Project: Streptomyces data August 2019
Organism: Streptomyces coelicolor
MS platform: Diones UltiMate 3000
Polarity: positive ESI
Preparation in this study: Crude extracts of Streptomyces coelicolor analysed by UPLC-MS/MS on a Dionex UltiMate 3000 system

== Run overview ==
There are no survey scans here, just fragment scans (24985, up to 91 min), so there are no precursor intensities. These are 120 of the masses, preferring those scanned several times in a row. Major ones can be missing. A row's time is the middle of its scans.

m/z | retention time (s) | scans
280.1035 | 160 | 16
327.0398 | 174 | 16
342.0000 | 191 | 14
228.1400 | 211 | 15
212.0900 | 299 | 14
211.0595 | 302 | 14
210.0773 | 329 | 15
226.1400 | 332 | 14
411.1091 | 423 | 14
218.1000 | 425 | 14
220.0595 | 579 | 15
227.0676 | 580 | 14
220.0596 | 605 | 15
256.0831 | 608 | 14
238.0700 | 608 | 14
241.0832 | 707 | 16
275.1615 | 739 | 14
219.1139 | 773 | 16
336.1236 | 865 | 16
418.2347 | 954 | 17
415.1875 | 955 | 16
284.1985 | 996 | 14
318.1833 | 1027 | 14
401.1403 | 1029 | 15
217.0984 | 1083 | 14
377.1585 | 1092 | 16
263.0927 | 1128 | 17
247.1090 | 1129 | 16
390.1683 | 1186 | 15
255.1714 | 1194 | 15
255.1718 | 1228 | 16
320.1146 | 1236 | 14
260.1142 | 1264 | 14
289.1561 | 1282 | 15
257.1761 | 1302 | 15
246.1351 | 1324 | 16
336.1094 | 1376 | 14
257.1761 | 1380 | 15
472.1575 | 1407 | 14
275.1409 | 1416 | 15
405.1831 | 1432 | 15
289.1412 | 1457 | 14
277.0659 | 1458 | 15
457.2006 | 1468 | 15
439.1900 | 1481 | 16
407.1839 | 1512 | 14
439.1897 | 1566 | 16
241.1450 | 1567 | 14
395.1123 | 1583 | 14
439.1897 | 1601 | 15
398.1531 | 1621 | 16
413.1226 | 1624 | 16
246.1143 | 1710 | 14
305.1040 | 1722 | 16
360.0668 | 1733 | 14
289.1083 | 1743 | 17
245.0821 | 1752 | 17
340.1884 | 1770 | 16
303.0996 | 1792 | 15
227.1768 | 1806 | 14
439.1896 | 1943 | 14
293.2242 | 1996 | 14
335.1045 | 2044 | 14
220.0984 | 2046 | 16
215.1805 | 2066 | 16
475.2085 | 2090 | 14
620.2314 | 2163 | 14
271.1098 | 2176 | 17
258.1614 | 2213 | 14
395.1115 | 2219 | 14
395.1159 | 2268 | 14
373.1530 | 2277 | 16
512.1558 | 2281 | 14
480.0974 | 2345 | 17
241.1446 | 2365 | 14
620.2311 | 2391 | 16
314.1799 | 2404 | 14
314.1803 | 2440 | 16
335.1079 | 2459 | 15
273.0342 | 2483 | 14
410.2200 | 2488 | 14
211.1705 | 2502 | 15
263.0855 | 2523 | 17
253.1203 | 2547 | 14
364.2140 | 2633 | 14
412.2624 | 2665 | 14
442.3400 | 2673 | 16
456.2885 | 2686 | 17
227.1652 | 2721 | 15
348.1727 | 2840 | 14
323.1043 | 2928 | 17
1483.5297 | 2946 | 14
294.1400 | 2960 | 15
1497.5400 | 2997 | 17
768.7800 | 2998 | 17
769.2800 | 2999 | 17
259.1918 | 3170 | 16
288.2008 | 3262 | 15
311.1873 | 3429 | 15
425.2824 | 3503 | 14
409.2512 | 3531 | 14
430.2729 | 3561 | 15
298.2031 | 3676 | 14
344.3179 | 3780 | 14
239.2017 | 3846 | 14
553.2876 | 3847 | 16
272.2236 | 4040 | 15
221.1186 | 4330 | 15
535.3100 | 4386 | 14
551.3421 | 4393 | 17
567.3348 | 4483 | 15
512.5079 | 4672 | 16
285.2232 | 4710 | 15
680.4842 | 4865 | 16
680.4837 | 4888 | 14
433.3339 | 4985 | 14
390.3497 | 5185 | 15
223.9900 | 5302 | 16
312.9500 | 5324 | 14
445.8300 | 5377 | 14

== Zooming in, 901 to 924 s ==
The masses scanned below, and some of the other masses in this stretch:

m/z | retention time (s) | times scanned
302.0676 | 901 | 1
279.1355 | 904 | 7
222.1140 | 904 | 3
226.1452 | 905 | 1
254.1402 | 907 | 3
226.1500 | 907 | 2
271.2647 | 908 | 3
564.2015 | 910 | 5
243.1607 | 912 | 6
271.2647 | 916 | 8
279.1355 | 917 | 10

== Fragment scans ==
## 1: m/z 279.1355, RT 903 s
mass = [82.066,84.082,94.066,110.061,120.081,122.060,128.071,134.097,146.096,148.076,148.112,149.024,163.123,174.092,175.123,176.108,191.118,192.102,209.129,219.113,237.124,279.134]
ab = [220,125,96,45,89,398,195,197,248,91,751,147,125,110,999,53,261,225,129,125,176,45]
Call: Ion formula probably C14H19N2O4+. Confidence 0.52.
Fragment ions:
  82.066: C5H8N+ (loss of C9H11NO4)
  84.082: C5H10N+ (loss of C9H9NO4)
  94.066: C6H8N+ (loss of C8H11NO4)
  110.061: C6H8NO+ (loss of C8H11NO3)
  120.081: C8H10N+ (loss of C6H9NO4)
  122.060: C7H8NO+ (loss of C7H11NO3)
  128.071: C6H10NO2+ (loss of C8H9NO2)
  134.097: C9H12N+ (loss of C5H7NO4)
  146.096: C10H12N+ (loss of C4H7NO4)
  148.076: C9H10NO+ (loss of C5H9NO3)
  148.112: C10H14N+ (loss of C4H5NO4)
  149.024: C8H5O3+ (loss of C6H14N2O)
  163.123: C10H15N2+ (loss of C4H4O4)
  174.092: C11H12NO+ (loss of C3H7NO3)
  175.123: C11H15N2+ (loss of C3H4O4)
  176.108: C11H14NO+ (loss of C3H5NO3)
  191.118: C11H15N2O+ (loss of C3H4O3)
  192.102: C11H14NO2+ (loss of C3H5NO2)
  209.129: C11H17N2O2+ (loss of C3H2O2)
  219.113: C12H15N2O2+ (loss of C2H4O2)
  237.124: C12H17N2O3+ (loss of C2H2O)
  279.134: C14H19N2O4+ precursor

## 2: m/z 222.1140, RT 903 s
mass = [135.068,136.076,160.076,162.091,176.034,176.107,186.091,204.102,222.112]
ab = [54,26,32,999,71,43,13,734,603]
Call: Likely formula C12H15NO3 ([M+H]+, ion C12H16NO3+). Confidence 0.96.
Fragment ions:
  162.091: C10H12NO+ (loss of C2H4O2)
  176.107: C11H14NO+ (loss of CH2O2)
  204.102: C12H14NO2+ (loss of H2O)
  222.112: C12H16NO3+ precursor

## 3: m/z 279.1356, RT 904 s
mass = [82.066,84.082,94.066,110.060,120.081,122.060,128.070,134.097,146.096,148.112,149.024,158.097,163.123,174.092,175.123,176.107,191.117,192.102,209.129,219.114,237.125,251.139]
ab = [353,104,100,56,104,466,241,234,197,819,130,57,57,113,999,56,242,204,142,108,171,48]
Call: Ion formula probably C14H19N2O4+. Confidence 0.52.
Fragment ions:
  82.066: C5H8N+ (loss of C9H11NO4)
  84.082: C5H10N+ (loss of C9H9NO4)
  94.066: C6H8N+ (loss of C8H11NO4)
  110.060: C6H8NO+ (loss of C8H11NO3)
  120.081: C8H10N+ (loss of C6H9NO4)
  122.060: C7H8NO+ (loss of C7H11NO3)
  128.070: C6H10NO2+ (loss of C8H9NO2)
  134.097: C9H12N+ (loss of C5H7NO4)
  146.096: C10H12N+ (loss of C4H7NO4)
  148.112: C10H14N+ (loss of C4H5NO4)
  149.024: C8H5O3+ (loss of C6H14N2O)
  158.097: C11H12N+ (loss of C3H7NO4)
  163.123: C10H15N2+ (loss of C4H4O4)
  174.092: C11H12NO+ (loss of C3H7NO3)
  175.123: C11H15N2+ (loss of C3H4O4)
  176.107: C11H14NO+ (loss of C3H5NO3)
  191.117: C11H15N2O+ (loss of C3H4O3)
  192.102: C11H14NO2+ (loss of C3H5NO2)
  209.129: C11H17N2O2+ (loss of C3H2O2)
  219.114: C12H15N2O2+ (loss of C2H4O2)
  237.125: C12H17N2O3+ (loss of C2H2O)
  251.139: C13H19N2O3+ (loss of CO)

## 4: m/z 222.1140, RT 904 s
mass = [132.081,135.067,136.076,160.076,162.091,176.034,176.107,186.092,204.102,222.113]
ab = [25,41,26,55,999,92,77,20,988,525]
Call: The ion is C12H16NO3+. Confidence 0.99.
Fragment ions:
  160.076: C10H10NO+ (loss of C2H6O2)
  162.091: C10H12NO+ (loss of C2H4O2)
  176.107: C11H14NO+ (loss of CH2O2)
  204.102: C12H14NO2+ (loss of H2O)
  222.113: C12H16NO3+ precursor

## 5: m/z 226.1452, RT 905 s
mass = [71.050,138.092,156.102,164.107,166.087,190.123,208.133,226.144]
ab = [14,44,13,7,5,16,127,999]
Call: The ion is C12H20NO3+. Confidence 1.00.
Fragment ions:
  71.050: C4H7O+ (loss of C8H13NO2)
  138.092: C8H12NO+ (loss of C4H8O2)
  156.102: C8H14NO2+ (loss of C4H6O)
  164.107: C10H14NO+ (loss of C2H6O2)
  190.123: C12H16NO+ (loss of 2 H2O)
  208.133: C12H18NO2+ (loss of H2O)
  226.144: C12H20NO3+ precursor

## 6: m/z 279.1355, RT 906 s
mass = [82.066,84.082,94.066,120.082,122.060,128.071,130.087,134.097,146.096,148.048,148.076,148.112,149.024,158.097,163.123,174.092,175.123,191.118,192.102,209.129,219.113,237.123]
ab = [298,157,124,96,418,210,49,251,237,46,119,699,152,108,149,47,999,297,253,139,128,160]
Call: Ion formula probably C14H19N2O4+. Confidence 0.52.
Fragment ions:
  82.066: C5H8N+ (loss of C9H11NO4)
  84.082: C5H10N+ (loss of C9H9NO4)
  94.066: C6H8N+ (loss of C8H11NO4)
  120.082: C8H10N+ (loss of C6H9NO4)
  122.060: C7H8NO+ (loss of C7H11NO3)
  128.071: C6H10NO2+ (loss of C8H9NO2)
  130.087: C6H12NO2+ (loss of C8H7NO2)
  134.097: C9H12N+ (loss of C5H7NO4)
  146.096: C10H12N+ (loss of C4H7NO4)
  148.076: C9H10NO+ (loss of C5H9NO3)
  148.112: C10H14N+ (loss of C4H5NO4)
  149.024: C8H5O3+ (loss of C6H14N2O)
  158.097: C11H12N+ (loss of C3H7NO4)
  163.123: C10H15N2+ (loss of C4H4O4)
  174.092: C11H12NO+ (loss of C3H7NO3)
  175.123: C11H15N2+ (loss of C3H4O4)
  191.118: C11H15N2O+ (loss of C3H4O3)
  192.102: C11H14NO2+ (loss of C3H5NO2)
  209.129: C11H17N2O2+ (loss of C3H2O2)
  219.113: C12H15N2O2+ (loss of C2H4O2)
  237.123: C12H17N2O3+ (loss of C2H2O)

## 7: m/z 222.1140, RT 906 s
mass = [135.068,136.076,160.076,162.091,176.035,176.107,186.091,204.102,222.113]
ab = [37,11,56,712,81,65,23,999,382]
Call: The ion is C12H16NO3+. Confidence 0.99.
Fragment ions:
  160.076: C10H10NO+ (loss of C2H6O2)
  162.091: C10H12NO+ (loss of C2H4O2)
  176.107: C11H14NO+ (loss of CH2O2)
  204.102: C12H14NO2+ (loss of H2O)
  222.113: C12H16NO3+ precursor

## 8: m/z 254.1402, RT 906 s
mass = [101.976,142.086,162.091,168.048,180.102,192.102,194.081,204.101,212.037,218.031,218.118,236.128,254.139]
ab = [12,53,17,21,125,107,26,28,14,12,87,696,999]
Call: Ion formula probably C13H20NO4+. Confidence 0.73.
Fragment ions:
  142.086: C7H12NO2+ (loss of C6H8O2)
  180.102: C10H14NO2+ (loss of C3H6O2)
  192.102: C11H14NO2+ (loss of C2H6O2)
  204.101: C12H14NO2+
  218.118: C13H16NO2+ (loss of 2 H2O)
  236.128: C13H18NO3+ (loss of H2O)
  254.139: C13H20NO4+ precursor

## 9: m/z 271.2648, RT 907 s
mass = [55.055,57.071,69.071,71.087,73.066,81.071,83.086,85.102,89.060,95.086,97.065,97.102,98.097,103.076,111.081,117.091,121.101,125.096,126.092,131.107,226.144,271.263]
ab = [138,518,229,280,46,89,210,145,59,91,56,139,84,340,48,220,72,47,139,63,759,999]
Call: Likely formula C17H34O2 ([M+H]+, ion C17H35O2+). Confidence 0.99.
Fragment ions:
  55.055: C4H7+
  57.071: C4H9+
  69.071: C5H9+
  71.087: C5H11+
  73.066: C4H9O+ (loss of C13H26O)
  81.071: C6H9+
  83.086: C6H11+ (loss of C11H24O2)
  85.102: C6H13+ (loss of C11H22O2)
  95.086: C7H11+
  97.065: C6H9O+
  97.102: C7H13+ (loss of C10H22O2)
  103.076: C5H11O2+ (loss of C12H24)
  111.081: C7H11O+
  117.091: C6H13O2+ (loss of C11H22)
  121.101: C9H13+
  125.096: C8H13O+
  131.107: C7H15O2+ (loss of C10H20)
  271.263: C17H35O2+ precursor
Chance of each structure for C17H34O2 [M+H]+:
  Methyl hexadecanoate, CCCCCCCCCCCCCCCC(=O)OC (0.10)
  none of these (0.90)

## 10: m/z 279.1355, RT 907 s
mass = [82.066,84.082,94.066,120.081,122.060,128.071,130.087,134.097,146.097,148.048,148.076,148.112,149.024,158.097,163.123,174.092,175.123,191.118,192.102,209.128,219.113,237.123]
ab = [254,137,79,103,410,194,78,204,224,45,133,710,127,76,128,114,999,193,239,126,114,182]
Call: Ion formula probably C14H19N2O4+. Confidence 0.52.
Fragment ions:
  82.066: C5H8N+ (loss of C9H11NO4)
  84.082: C5H10N+ (loss of C9H9NO4)
  94.066: C6H8N+ (loss of C8H11NO4)
  120.081: C8H10N+ (loss of C6H9NO4)
  122.060: C7H8NO+ (loss of C7H11NO3)
  128.071: C6H10NO2+ (loss of C8H9NO2)
  130.087: C6H12NO2+ (loss of C8H7NO2)
  134.097: C9H12N+ (loss of C5H7NO4)
  146.097: C10H12N+ (loss of C4H7NO4)
  148.076: C9H10NO+ (loss of C5H9NO3)
  148.112: C10H14N+ (loss of C4H5NO4)
  149.024: C8H5O3+ (loss of C6H14N2O)
  158.097: C11H12N+ (loss of C3H7NO4)
  163.123: C10H15N2+ (loss of C4H4O4)
  174.092: C11H12NO+ (loss of C3H7NO3)
  175.123: C11H15N2+ (loss of C3H4O4)
  191.118: C11H15N2O+ (loss of C3H4O3)
  192.102: C11H14NO2+ (loss of C3H5NO2)
  209.128: C11H17N2O2+ (loss of C3H2O2)
  219.113: C12H15N2O2+ (loss of C2H4O2)
  237.123: C12H17N2O3+ (loss of C2H2O)

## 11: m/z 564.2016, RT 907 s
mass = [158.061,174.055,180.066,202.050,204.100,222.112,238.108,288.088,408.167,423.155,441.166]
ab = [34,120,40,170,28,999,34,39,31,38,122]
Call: Ranked ion formulas (unconfirmed): C27H35NO10P+ 0.08.

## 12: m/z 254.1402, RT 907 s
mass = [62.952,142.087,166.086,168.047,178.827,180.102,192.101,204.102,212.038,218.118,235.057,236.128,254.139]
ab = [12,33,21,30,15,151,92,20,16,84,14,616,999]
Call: Ion formula probably C13H20NO4+. Confidence 0.73.
Fragment ions:
  142.087: C7H12NO2+ (loss of C6H8O2)
  180.102: C10H14NO2+ (loss of C3H6O2)
  192.101: C11H14NO2+ (loss of C2H6O2)
  218.118: C13H16NO2+ (loss of 2 H2O)
  236.128: C13H18NO3+ (loss of H2O)
  254.139: C13H20NO4+ precursor

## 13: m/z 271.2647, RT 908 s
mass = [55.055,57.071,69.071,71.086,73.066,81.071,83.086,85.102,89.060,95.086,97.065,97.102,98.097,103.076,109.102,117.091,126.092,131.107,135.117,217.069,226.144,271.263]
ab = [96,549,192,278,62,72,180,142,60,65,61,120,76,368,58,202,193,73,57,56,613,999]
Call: Likely formula C17H34O2 ([M+H]+, ion C17H35O2+). Confidence 0.99.
Fragment ions:
  55.055: C4H7+
  57.071: C4H9+
  69.071: C5H9+
  71.086: C5H11+
  73.066: C4H9O+ (loss of C13H26O)
  81.071: C6H9+
  83.086: C6H11+ (loss of C11H24O2)
  85.102: C6H13+ (loss of C11H22O2)
  95.086: C7H11+
  97.065: C6H9O+
  97.102: C7H13+ (loss of C10H22O2)
  103.076: C5H11O2+ (loss of C12H24)
  109.102: C8H13+
  117.091: C6H13O2+ (loss of C11H22)
  131.107: C7H15O2+ (loss of C10H20)
  135.117: C10H15+
  271.263: C17H35O2+ precursor
Chance of each structure for C17H34O2 [M+H]+:
  Methyl hexadecanoate, CCCCCCCCCCCCCCCC(=O)OC (0.10)
  none of these (0.90)

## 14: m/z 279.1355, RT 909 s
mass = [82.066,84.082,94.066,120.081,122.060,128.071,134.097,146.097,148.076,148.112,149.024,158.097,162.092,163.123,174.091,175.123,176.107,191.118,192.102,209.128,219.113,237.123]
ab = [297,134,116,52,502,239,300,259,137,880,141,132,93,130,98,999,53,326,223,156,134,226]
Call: Ion formula probably C14H19N2O4+. Confidence 0.52.
Fragment ions:
  82.066: C5H8N+ (loss of C9H11NO4)
  84.082: C5H10N+ (loss of C9H9NO4)
  94.066: C6H8N+ (loss of C8H11NO4)
  120.081: C8H10N+ (loss of C6H9NO4)
  122.060: C7H8NO+ (loss of C7H11NO3)
  128.071: C6H10NO2+ (loss of C8H9NO2)
  134.097: C9H12N+ (loss of C5H7NO4)
  146.097: C10H12N+ (loss of C4H7NO4)
  148.076: C9H10NO+ (loss of C5H9NO3)
  148.112: C10H14N+ (loss of C4H5NO4)
  149.024: C8H5O3+ (loss of C6H14N2O)
  158.097: C11H12N+ (loss of C3H7NO4)
  162.092: C10H12NO+ (loss of C4H7NO3)
  163.123: C10H15N2+ (loss of C4H4O4)
  174.091: C11H12NO+ (loss of C3H7NO3)
  175.123: C11H15N2+ (loss of C3H4O4)
  176.107: C11H14NO+ (loss of C3H5NO3)
  191.118: C11H15N2O+ (loss of C3H4O3)
  192.102: C11H14NO2+ (loss of C3H5NO2)
  209.128: C11H17N2O2+ (loss of C3H2O2)
  219.113: C12H15N2O2+ (loss of C2H4O2)
  237.123: C12H17N2O3+ (loss of C2H2O)

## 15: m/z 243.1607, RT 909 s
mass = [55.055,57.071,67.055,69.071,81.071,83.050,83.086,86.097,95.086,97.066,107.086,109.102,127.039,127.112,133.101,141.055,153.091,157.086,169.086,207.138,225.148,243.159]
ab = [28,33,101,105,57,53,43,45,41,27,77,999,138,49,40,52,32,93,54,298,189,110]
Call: Likely formula C13H22O4 ([M+H]+, ion C13H23O4+). Confidence 0.92.
Fragment ions:
  67.055: C5H7+ (loss of C8H16O4)
  69.071: C5H9+ (loss of C8H14O4)
  81.071: C6H9+ (loss of C7H14O4)
  83.050: C5H7O+ (loss of C8H16O3)
  83.086: C6H11+ (loss of C7H12O4)
  95.086: C7H11+ (loss of C6H12O4)
  107.086: C8H11+ (loss of C5H12O4)
  109.102: C8H13+ (loss of C5H10O4)
  127.039: C6H7O3+ (loss of C7H16O)
  127.112: C8H15O+ (loss of C5H8O3)
  133.101: C10H13+
  141.055: C7H9O3+ (loss of C6H14O)
  157.086: C8H13O3+ (loss of C5H10O)
  169.086: C9H13O3+ (loss of C4H10O)
  207.138: C13H19O2+ (loss of 2 H2O)
  225.148: C13H21O3+ (loss of H2O)
  243.159: C13H23O4+ precursor

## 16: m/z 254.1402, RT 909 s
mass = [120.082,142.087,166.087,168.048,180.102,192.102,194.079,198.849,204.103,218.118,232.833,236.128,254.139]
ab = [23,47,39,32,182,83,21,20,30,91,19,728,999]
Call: Ion formula probably C13H20NO4+. Confidence 0.73.
Fragment ions:
  142.087: C7H12NO2+ (loss of C6H8O2)
  166.087: C9H12NO2+ (loss of C4H8O2)
  180.102: C10H14NO2+ (loss of C3H6O2)
  192.102: C11H14NO2+ (loss of C2H6O2)
  204.103: C12H14NO2+
  218.118: C13H16NO2+ (loss of 2 H2O)
  236.128: C13H18NO3+ (loss of H2O)
  254.139: C13H20NO4+ precursor

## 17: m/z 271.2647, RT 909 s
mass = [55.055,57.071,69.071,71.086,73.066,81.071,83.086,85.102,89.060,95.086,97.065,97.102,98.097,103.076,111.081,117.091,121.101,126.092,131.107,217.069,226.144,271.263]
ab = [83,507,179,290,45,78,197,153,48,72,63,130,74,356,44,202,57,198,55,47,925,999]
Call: Likely formula C17H34O2 ([M+H]+, ion C17H35O2+). Confidence 0.99.
Fragment ions:
  55.055: C4H7+
  57.071: C4H9+
  69.071: C5H9+
  71.086: C5H11+
  73.066: C4H9O+ (loss of C13H26O)
  81.071: C6H9+
  83.086: C6H11+ (loss of C11H24O2)
  85.102: C6H13+ (loss of C11H22O2)
  95.086: C7H11+
  97.065: C6H9O+
  97.102: C7H13+ (loss of C10H22O2)
  103.076: C5H11O2+ (loss of C12H24)
  111.081: C7H11O+
  117.091: C6H13O2+ (loss of C11H22)
  121.101: C9H13+
  131.107: C7H15O2+ (loss of C10H20)
  271.263: C17H35O2+ precursor
Chance of each structure for C17H34O2 [M+H]+:
  Methyl hexadecanoate, CCCCCCCCCCCCCCCC(=O)OC (0.10)
  none of these (0.90)

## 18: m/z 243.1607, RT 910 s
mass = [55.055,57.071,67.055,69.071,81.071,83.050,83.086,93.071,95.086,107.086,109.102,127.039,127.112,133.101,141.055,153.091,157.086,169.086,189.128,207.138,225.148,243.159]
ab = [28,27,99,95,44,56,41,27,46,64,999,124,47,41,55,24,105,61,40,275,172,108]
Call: Likely formula C13H22O4 ([M+H]+, ion C13H23O4+). Confidence 0.92.
Fragment ions:
  67.055: C5H7+ (loss of C8H16O4)
  69.071: C5H9+ (loss of C8H14O4)
  81.071: C6H9+ (loss of C7H14O4)
  83.050: C5H7O+ (loss of C8H16O3)
  83.086: C6H11+ (loss of C7H12O4)
  95.086: C7H11+ (loss of C6H12O4)
  107.086: C8H11+ (loss of C5H12O4)
  109.102: C8H13+ (loss of C5H10O4)
  127.039: C6H7O3+ (loss of C7H16O)
  127.112: C8H15O+ (loss of C5H8O3)
  133.101: C10H13+
  141.055: C7H9O3+ (loss of C6H14O)
  157.086: C8H13O3+ (loss of C5H10O)
  169.086: C9H13O3+ (loss of C4H10O)
  189.128: C13H17O+ (loss of 3 H2O)
  207.138: C13H19O2+ (loss of 2 H2O)
  243.159: C13H23O4+ precursor

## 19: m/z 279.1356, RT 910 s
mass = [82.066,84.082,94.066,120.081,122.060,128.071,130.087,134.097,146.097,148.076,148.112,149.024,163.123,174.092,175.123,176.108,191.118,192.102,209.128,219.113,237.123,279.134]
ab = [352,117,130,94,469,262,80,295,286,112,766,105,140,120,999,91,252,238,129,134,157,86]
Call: Ion formula probably C14H19N2O4+. Confidence 0.52.
Fragment ions:
  82.066: C5H8N+ (loss of C9H11NO4)
  84.082: C5H10N+ (loss of C9H9NO4)
  94.066: C6H8N+ (loss of C8H11NO4)
  120.081: C8H10N+ (loss of C6H9NO4)
  122.060: C7H8NO+ (loss of C7H11NO3)
  128.071: C6H10NO2+ (loss of C8H9NO2)
  130.087: C6H12NO2+ (loss of C8H7NO2)
  134.097: C9H12N+ (loss of C5H7NO4)
  146.097: C10H12N+ (loss of C4H7NO4)
  148.076: C9H10NO+ (loss of C5H9NO3)
  148.112: C10H14N+ (loss of C4H5NO4)
  149.024: C8H5O3+ (loss of C6H14N2O)
  163.123: C10H15N2+ (loss of C4H4O4)
  174.092: C11H12NO+ (loss of C3H7NO3)
  175.123: C11H15N2+ (loss of C3H4O4)
  176.108: C11H14NO+ (loss of C3H5NO3)
  191.118: C11H15N2O+ (loss of C3H4O3)
  192.102: C11H14NO2+ (loss of C3H5NO2)
  209.128: C11H17N2O2+ (loss of C3H2O2)
  219.113: C12H15N2O2+ (loss of C2H4O2)
  237.123: C12H17N2O3+ (loss of C2H2O)
  279.134: C14H19N2O4+ precursor

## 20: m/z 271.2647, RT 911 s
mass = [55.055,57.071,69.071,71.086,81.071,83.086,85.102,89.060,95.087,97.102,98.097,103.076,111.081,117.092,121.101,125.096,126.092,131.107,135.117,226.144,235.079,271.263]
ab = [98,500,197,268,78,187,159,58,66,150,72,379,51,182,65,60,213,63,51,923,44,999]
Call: Likely formula C17H34O2 ([M+H]+, ion C17H35O2+). Confidence 0.99. Likely class: Fatty Acyls.
Fragment ions:
  55.055: C4H7+
  57.071: C4H9+
  69.071: C5H9+
  71.086: C5H11+
  81.071: C6H9+
  83.086: C6H11+ (loss of C11H24O2)
  85.102: C6H13+ (loss of C11H22O2)
  95.087: C7H11+
  97.102: C7H13+ (loss of C10H22O2)
  103.076: C5H11O2+ (loss of C12H24)
  111.081: C7H11O+
  117.092: C6H13O2+ (loss of C11H22)
  121.101: C9H13+
  125.096: C8H13O+
  131.107: C7H15O2+ (loss of C10H20)
  135.117: C10H15+
  271.263: C17H35O2+ precursor
Chance of each structure for C17H34O2 [M+H]+:
  Methyl hexadecanoate, CCCCCCCCCCCCCCCC(=O)OC (0.10)
  none of these (0.90)

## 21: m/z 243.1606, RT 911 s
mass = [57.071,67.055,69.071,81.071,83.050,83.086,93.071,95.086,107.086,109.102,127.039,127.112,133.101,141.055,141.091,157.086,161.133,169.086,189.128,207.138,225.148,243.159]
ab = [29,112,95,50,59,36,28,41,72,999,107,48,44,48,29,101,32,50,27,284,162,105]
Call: Likely formula C13H22O4 ([M+H]+, ion C13H23O4+). Confidence 0.92.
Fragment ions:
  67.055: C5H7+ (loss of C8H16O4)
  69.071: C5H9+ (loss of C8H14O4)
  81.071: C6H9+ (loss of C7H14O4)
  83.050: C5H7O+ (loss of C8H16O3)
  95.086: C7H11+ (loss of C6H12O4)
  107.086: C8H11+ (loss of C5H12O4)
  109.102: C8H13+ (loss of C5H10O4)
  127.039: C6H7O3+ (loss of C7H16O)
  127.112: C8H15O+ (loss of C5H8O3)
  133.101: C10H13+
  141.055: C7H9O3+ (loss of C6H14O)
  157.086: C8H13O3+ (loss of C5H10O)
  169.086: C9H13O3+ (loss of C4H10O)
  207.138: C13H19O2+ (loss of 2 H2O)
  225.148: C13H21O3+ (loss of H2O)
  243.159: C13H23O4+ precursor

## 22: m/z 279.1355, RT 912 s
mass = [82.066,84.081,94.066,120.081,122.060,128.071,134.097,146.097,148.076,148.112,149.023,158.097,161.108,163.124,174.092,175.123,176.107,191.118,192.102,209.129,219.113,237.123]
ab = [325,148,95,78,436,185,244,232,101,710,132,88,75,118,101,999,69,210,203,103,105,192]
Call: Ion formula probably C14H19N2O4+. Confidence 0.52.
Fragment ions:
  82.066: C5H8N+ (loss of C9H11NO4)
  84.081: C5H10N+ (loss of C9H9NO4)
  94.066: C6H8N+ (loss of C8H11NO4)
  120.081: C8H10N+ (loss of C6H9NO4)
  122.060: C7H8NO+ (loss of C7H11NO3)
  128.071: C6H10NO2+ (loss of C8H9NO2)
  134.097: C9H12N+ (loss of C5H7NO4)
  146.097: C10H12N+ (loss of C4H7NO4)
  148.076: C9H10NO+ (loss of C5H9NO3)
  148.112: C10H14N+ (loss of C4H5NO4)
  149.023: C8H5O3+ (loss of C6H14N2O)
  158.097: C11H12N+ (loss of C3H7NO4)
  161.108: C10H13N2+ (loss of C4H6O4)
  163.124: C10H15N2+ (loss of C4H4O4)
  174.092: C11H12NO+ (loss of C3H7NO3)
  175.123: C11H15N2+ (loss of C3H4O4)
  176.107: C11H14NO+ (loss of C3H5NO3)
  191.118: C11H15N2O+ (loss of C3H4O3)
  192.102: C11H14NO2+ (loss of C3H5NO2)
  209.129: C11H17N2O2+ (loss of C3H2O2)
  219.113: C12H15N2O2+ (loss of C2H4O2)
  237.123: C12H17N2O3+ (loss of C2H2O)

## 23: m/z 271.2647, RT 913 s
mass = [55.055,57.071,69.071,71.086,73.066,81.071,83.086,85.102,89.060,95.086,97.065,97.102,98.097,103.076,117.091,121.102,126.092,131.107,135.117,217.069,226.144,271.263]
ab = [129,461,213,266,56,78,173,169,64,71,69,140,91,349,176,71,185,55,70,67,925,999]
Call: Likely formula C17H34O2 ([M+H]+, ion C17H35O2+). Confidence 0.99.
Fragment ions:
  55.055: C4H7+
  57.071: C4H9+
  69.071: C5H9+
  71.086: C5H11+
  73.066: C4H9O+ (loss of C13H26O)
  81.071: C6H9+
  83.086: C6H11+ (loss of C11H24O2)
  85.102: C6H13+ (loss of C11H22O2)
  95.086: C7H11+
  97.065: C6H9O+
  97.102: C7H13+ (loss of C10H22O2)
  103.076: C5H11O2+ (loss of C12H24)
  117.091: C6H13O2+ (loss of C11H22)
  121.102: C9H13+
  131.107: C7H15O2+ (loss of C10H20)
  135.117: C10H15+
  271.263: C17H35O2+ precursor
Chance of each structure for C17H34O2 [M+H]+:
  Methyl hexadecanoate, CCCCCCCCCCCCCCCC(=O)OC (0.10)
  none of these (0.90)

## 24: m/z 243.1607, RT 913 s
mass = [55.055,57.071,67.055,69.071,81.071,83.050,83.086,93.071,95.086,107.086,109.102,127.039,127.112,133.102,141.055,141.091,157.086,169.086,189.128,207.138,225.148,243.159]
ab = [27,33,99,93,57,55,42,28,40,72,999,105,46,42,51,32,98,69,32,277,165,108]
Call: Likely formula C13H22O4 ([M+H]+, ion C13H23O4+). Confidence 0.92.
Fragment ions:
  67.055: C5H7+ (loss of C8H16O4)
  69.071: C5H9+ (loss of C8H14O4)
  81.071: C6H9+ (loss of C7H14O4)
  83.050: C5H7O+ (loss of C8H16O3)
  83.086: C6H11+ (loss of C7H12O4)
  95.086: C7H11+ (loss of C6H12O4)
  107.086: C8H11+ (loss of C5H12O4)
  109.102: C8H13+ (loss of C5H10O4)
  127.039: C6H7O3+ (loss of C7H16O)
  127.112: C8H15O+ (loss of C5H8O3)
  133.102: C10H13+
  141.055: C7H9O3+ (loss of C6H14O)
  157.086: C8H13O3+ (loss of C5H10O)
  169.086: C9H13O3+ (loss of C4H10O)
  207.138: C13H19O2+ (loss of 2 H2O)
  243.159: C13H23O4+ precursor

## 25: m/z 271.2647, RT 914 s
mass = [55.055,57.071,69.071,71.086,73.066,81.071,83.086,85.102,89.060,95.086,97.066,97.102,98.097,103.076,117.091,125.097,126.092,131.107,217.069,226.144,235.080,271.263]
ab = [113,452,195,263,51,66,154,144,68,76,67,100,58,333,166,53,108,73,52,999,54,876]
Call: Likely formula C17H34O2 ([M+H]+, ion C17H35O2+). Confidence 0.99. Likely class: Fatty Acyls.
Fragment ions:
  55.055: C4H7+
  57.071: C4H9+
  69.071: C5H9+
  71.086: C5H11+
  73.066: C4H9O+ (loss of C13H26O)
  81.071: C6H9+
  83.086: C6H11+ (loss of C11H24O2)
  85.102: C6H13+ (loss of C11H22O2)
  95.086: C7H11+
  97.066: C6H9O+
  97.102: C7H13+ (loss of C10H22O2)
  103.076: C5H11O2+ (loss of C12H24)
  117.091: C6H13O2+ (loss of C11H22)
  125.097: C8H13O+
  131.107: C7H15O2+ (loss of C10H20)
  271.263: C17H35O2+ precursor
Chance of each structure for C17H34O2 [M+H]+:
  Methyl hexadecanoate, CCCCCCCCCCCCCCCC(=O)OC (0.10)
  none of these (0.90)

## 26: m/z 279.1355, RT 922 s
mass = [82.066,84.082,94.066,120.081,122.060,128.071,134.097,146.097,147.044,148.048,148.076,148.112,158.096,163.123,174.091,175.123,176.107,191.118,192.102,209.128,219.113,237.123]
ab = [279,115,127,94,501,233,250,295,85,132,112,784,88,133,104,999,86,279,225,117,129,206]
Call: Ion formula probably C14H19N2O4+. Confidence 0.52.
Fragment ions:
  82.066: C5H8N+ (loss of C9H11NO4)
  84.082: C5H10N+ (loss of C9H9NO4)
  94.066: C6H8N+ (loss of C8H11NO4)
  120.081: C8H10N+ (loss of C6H9NO4)
  122.060: C7H8NO+ (loss of C7H11NO3)
  128.071: C6H10NO2+ (loss of C8H9NO2)
  134.097: C9H12N+ (loss of C5H7NO4)
  146.097: C10H12N+ (loss of C4H7NO4)
  147.044: C9H7O2+ (loss of C5H12N2O2)
  148.076: C9H10NO+ (loss of C5H9NO3)
  148.112: C10H14N+ (loss of C4H5NO4)
  158.096: C11H12N+ (loss of C3H7NO4)
  163.123: C10H15N2+ (loss of C4H4O4)
  174.091: C11H12NO+ (loss of C3H7NO3)
  175.123: C11H15N2+ (loss of C3H4O4)
  176.107: C11H14NO+ (loss of C3H5NO3)
  191.118: C11H15N2O+ (loss of C3H4O3)
  192.102: C11H14NO2+ (loss of C3H5NO2)
  209.128: C11H17N2O2+ (loss of C3H2O2)
  219.113: C12H15N2O2+ (loss of C2H4O2)
  237.123: C12H17N2O3+ (loss of C2H2O)

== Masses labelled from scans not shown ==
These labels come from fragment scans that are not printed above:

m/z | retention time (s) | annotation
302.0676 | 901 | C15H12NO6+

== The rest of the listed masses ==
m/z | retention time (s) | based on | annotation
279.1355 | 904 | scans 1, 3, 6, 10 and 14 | tentatively C14H19N2O4+
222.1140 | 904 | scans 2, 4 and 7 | probably C12H15NO3 [M+H]+
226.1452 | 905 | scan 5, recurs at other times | C12H20NO3+ (perhaps background, or a peak's tail)
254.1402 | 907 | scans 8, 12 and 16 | tentatively C13H20NO4+
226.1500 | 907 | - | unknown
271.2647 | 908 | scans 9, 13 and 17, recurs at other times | probably C17H34O2 [M+H]+ (perhaps background, or a peak's tail)
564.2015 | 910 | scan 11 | unknown
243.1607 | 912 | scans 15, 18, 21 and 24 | probably C13H22O4 [M+H]+
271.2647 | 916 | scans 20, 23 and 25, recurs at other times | probably C17H34O2 [M+H]+ (perhaps background, or a peak's tail)
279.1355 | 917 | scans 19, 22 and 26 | tentatively C14H19N2O4+